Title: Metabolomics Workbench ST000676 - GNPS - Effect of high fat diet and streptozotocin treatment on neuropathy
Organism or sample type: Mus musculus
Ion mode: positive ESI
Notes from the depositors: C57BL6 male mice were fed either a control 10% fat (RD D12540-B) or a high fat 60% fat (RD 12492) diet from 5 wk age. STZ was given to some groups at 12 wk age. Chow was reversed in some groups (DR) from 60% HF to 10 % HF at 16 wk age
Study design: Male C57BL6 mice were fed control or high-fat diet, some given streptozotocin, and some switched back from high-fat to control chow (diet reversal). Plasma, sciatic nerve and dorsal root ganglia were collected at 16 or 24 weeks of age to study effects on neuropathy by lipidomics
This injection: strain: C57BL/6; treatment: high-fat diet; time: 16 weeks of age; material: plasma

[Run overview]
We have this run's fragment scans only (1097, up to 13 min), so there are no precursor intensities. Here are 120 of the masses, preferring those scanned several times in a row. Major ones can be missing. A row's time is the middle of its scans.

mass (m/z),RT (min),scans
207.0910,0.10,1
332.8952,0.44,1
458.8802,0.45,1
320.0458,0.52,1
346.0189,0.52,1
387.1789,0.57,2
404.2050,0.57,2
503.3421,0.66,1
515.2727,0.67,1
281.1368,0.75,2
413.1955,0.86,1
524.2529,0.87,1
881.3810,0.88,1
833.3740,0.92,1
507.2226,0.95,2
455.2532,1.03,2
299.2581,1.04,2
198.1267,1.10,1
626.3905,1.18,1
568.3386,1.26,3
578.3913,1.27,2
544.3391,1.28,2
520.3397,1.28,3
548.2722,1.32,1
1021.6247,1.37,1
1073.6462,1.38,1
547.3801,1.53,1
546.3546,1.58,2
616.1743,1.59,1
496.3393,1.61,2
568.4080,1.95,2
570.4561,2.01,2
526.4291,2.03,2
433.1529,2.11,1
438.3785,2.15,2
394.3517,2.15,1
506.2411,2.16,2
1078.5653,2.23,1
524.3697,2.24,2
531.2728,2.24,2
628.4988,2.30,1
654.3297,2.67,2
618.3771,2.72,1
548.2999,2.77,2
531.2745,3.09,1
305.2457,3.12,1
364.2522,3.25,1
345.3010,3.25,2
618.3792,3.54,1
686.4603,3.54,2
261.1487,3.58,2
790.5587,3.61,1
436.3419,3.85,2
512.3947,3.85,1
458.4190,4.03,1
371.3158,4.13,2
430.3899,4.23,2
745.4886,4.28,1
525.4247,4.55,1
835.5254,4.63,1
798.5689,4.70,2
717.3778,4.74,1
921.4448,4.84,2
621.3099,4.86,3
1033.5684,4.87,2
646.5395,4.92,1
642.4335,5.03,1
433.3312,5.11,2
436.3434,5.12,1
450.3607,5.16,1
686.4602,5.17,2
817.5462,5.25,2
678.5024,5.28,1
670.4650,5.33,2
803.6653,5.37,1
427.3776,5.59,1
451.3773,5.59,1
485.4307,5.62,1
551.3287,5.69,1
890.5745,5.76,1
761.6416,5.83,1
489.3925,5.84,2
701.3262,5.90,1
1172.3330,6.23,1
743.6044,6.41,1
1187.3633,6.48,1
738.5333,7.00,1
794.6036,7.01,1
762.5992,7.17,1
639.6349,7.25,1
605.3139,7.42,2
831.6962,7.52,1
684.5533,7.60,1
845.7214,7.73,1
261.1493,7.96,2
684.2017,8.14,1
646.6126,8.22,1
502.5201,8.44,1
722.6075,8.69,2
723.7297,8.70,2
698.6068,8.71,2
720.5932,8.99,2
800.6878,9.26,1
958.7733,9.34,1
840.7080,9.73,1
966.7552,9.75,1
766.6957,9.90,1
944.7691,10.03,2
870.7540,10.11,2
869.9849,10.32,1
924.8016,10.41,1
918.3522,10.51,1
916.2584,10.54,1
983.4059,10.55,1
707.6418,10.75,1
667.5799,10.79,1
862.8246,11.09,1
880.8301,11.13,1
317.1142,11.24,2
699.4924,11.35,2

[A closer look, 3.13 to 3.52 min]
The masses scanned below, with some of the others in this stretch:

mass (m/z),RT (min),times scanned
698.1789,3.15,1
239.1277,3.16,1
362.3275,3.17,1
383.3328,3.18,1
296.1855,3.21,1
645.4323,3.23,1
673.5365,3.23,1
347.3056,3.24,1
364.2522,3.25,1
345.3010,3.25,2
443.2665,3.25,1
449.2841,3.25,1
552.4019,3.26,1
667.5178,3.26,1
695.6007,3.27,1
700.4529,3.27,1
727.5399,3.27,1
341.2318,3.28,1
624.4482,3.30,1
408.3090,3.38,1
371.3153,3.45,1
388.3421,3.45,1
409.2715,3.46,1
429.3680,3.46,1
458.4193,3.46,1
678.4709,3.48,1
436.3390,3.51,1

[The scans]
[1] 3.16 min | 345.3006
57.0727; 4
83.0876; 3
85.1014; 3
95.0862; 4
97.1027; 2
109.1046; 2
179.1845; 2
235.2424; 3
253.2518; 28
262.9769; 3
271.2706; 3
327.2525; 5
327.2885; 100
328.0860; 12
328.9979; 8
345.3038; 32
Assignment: A weak lead: MG 17:0, C20H40O4, [M+H]+. This scan alone may not settle the call.
Fragment ions:
m/z 95.0862 C7H11+
m/z 253.2518 C17H33O+ (C3H8O3 lost)
m/z 327.2885 C20H39O3+ (H2O lost)
m/z 345.3038 C20H41O4+ (precursor)

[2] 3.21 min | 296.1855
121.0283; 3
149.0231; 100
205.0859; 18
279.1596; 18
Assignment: [M+NH4]+ of C16H22O4; a weak lead is Dibutyl phthalate, CCCCOC(=O)c1ccccc1C(=O)OCCCC or something close to it. Class: Benzene and substituted derivatives.
Fragment ions:
m/z 149.0231 C8H5O3+
m/z 279.1596 C16H23O4+ (NH3 lost)

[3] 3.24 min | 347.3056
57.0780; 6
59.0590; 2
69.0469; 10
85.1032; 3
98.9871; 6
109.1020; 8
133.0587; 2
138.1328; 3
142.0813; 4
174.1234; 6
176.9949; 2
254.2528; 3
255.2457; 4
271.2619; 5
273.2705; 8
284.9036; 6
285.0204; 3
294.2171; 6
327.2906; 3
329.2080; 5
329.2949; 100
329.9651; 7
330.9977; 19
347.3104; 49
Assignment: Tentative composition C22H39N2O+. This scan alone may not settle the call.
Fragment ions:
m/z 109.1020 C8H13+
m/z 329.2949 C22H37N2+ (H2O lost)

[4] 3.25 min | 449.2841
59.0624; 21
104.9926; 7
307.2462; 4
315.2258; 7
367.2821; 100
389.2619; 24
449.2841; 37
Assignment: Losses from the precursor: C2H4O2 to 389.2619. Tentative formulas, best first: C21H41N2O8+, score 0.13. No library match.

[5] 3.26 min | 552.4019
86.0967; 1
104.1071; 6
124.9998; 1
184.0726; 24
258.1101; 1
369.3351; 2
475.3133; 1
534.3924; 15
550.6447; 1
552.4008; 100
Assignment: LPC 20:0, C28H58NO7P, [M+H]+; lysophosphatidylcholine by its class-specific fragments.
Fragment ions:
m/z 104.1071 C5H14NO+
m/z 124.9998 C2H6O4P+
m/z 184.0726 C5H15NO4P+
m/z 369.3351 C23H45O3+
m/z 534.3924 C28H57NO6P+ (H2O lost)
m/z 552.4008 C28H59NO7P+ (precursor)

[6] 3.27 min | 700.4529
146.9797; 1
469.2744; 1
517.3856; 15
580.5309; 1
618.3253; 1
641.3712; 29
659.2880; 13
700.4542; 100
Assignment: Tentative composition C35H68NNaO9P+. Another ion of the same compound would help confirm this.

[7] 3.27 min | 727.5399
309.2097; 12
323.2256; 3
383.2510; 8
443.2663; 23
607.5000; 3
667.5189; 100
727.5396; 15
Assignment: Losses from the precursor: C2H4O2 to 667.5189. Tentative formulas, best first: C40H76N2O7P+, score 0.09. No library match.

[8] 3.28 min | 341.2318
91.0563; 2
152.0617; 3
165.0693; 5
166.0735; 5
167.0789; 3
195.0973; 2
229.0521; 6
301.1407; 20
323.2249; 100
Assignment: Tentative formulas, best first: C20H29N4O+, score 0.13. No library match.

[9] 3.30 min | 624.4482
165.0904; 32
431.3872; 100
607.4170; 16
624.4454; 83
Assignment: Likely formula C35H58O8 ([M+NH4]+, ion C35H62NO8+). Class: Prenol lipids.
Fragment ions:
m/z 165.0904 C10H13O2+
m/z 431.3872 C29H51O2+
m/z 607.4170 C35H59O8+ (NH3 lost)
m/z 624.4454 C35H62NO8+ (precursor)
Possible structures for C35H58O8 [M+NH4]+ (probability):
Cc1c(C)c2c(c(C)c1OC1OC(C(=O)O)C(O)C(O)C1O)CCC(C)(CCCC(C)CCCC(C)CCCC(C)C)O2 (in silico): 23%
not listed: 77%

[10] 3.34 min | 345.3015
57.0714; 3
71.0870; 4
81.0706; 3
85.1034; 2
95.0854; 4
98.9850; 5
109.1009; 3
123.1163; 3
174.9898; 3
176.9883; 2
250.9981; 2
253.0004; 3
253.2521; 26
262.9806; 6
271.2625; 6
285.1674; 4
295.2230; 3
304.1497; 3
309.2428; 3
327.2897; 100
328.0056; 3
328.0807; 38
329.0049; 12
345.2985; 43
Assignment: A weak lead: MG 17:0, C20H40O4, [M+H]+. This scan alone may not settle the call.
Fragment ions:
m/z 95.0854 C7H11+
m/z 253.2521 C17H33O+ (C3H8O3 lost)
m/z 271.2625 C17H35O2+ (C3H6O2 lost)
m/z 327.2897 C20H39O3+ (H2O lost)
m/z 345.2985 C20H41O4+ (precursor)

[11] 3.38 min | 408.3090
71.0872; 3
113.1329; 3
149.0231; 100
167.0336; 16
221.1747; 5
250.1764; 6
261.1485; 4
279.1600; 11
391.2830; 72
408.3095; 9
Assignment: Likely formula C24H38O4 ([M+NH4]+, ion C24H42NO4+). Class: Benzene and substituted derivatives.
Fragment ions:
m/z 149.0231 C8H5O3+
m/z 167.0336 C8H7O4+
m/z 221.1747 C11H25O4+
m/z 279.1600 C16H23O4+
m/z 391.2830 C24H39O4+ (NH3 lost)
m/z 408.3095 C24H42NO4+ (precursor)

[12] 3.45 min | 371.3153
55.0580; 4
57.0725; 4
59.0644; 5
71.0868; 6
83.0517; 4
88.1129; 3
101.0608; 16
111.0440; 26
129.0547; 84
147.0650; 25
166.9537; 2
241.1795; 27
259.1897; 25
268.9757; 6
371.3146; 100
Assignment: [M+H]+, C22H42O4, CCCCC(CC)COC(=O)CCCCC(=O)OCC(CC)CCCC, Di(2-ethylhexyl) adipate [level 2]. (Lipids and lipid-like molecules / Fatty Acyls).
Fragment ions:
m/z 101.0608 C5H9O2+
m/z 111.0440 C6H7O2+
m/z 129.0547 C6H9O3+
m/z 147.0650 C6H11O4+
m/z 241.1795 C14H25O3+ from *C(=O)CCCCC(=O)OCC(CC)CCCC
m/z 259.1897 C14H27O4+ from *OC(=O)CCCCC(=O)OCC(CC)CCCC
m/z 371.3146 C22H43O4+ (precursor)

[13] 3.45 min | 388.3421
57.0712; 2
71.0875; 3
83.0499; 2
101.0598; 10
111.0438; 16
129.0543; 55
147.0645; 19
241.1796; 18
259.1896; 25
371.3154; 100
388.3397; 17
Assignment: Comes out with scan 12, and together they fit one molecule, C22H42O4, as [M+H]+ there and [M+NH4]+ here. So this ion is probably C22H46NO4+.
Fragment ions:
m/z 101.0598 C5H9O2+
m/z 111.0438 C6H7O2+
m/z 129.0543 C6H9O3+
m/z 147.0645 C6H11O4+
m/z 259.1896 C14H27O4+
m/z 371.3154 C22H43O4+ (NH3 lost)
m/z 388.3397 C22H46NO4+ (precursor)

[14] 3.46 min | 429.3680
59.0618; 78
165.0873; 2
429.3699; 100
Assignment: The ion is C24H49N2O4+. Another ion of the same compound would help confirm this.

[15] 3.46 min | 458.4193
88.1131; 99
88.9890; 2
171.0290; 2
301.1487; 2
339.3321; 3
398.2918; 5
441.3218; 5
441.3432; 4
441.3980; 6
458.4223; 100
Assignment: Low-mass fragments fit 88.1131 C5H14N+. Tentative formulas, best first: C27H56NO4+, score 0.21. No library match.

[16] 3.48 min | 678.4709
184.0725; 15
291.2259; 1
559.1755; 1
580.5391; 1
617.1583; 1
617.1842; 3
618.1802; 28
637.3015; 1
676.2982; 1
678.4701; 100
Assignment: Tentative composition C35H69NO9P+.

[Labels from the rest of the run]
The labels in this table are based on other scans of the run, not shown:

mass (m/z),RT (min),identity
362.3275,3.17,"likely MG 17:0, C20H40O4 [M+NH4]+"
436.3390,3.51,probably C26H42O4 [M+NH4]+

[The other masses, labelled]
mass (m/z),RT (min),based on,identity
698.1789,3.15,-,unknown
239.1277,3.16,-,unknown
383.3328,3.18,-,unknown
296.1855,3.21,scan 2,"tentatively Dibutyl phthalate or an isomer, C16H22O4 [M+NH4]+, usually a lab contaminant"
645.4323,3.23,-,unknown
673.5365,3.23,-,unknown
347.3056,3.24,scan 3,tentatively C22H39N2O+
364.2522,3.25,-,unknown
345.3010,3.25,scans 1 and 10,"tentatively MG 17:0, C20H40O4 [M+H]+"
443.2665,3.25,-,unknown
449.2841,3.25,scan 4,unknown
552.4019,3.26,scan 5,"LPC 20:0, C28H58NO7P [M+H]+"
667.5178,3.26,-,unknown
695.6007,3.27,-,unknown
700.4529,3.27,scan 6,tentatively C35H68NNaO9P+
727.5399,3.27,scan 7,unknown
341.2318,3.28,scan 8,unknown
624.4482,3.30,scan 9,probably C35H58O8 [M+NH4]+
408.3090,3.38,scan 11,probably C24H38O4 [M+NH4]+
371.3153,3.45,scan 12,"putatively Di(2-ethylhexyl) adipate, C22H42O4 [M+H]+, usually a lab contaminant"
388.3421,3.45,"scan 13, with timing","probably [M+NH4]+ of the molecule that gives 371.3153 (putatively Di(2-ethylhexyl) adipate), usually a lab contaminant"
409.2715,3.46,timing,"probably [M+K]+ of the molecule that gives 371.3153 (putatively Di(2-ethylhexyl) adipate), usually a lab contaminant"
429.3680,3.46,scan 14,probably C24H49N2O4+
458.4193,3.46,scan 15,unknown
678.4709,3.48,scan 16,tentatively C35H69NO9P+

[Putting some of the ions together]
- At 3.45 min, 3 masses probably come from one molecule, putatively Di(2-ethylhexyl) adipate (C22H42O4), usually a lab contaminant: 371.3153 [M+H]+, 388.3421 [M+NH4]+ and 409.2715 [M+K]+.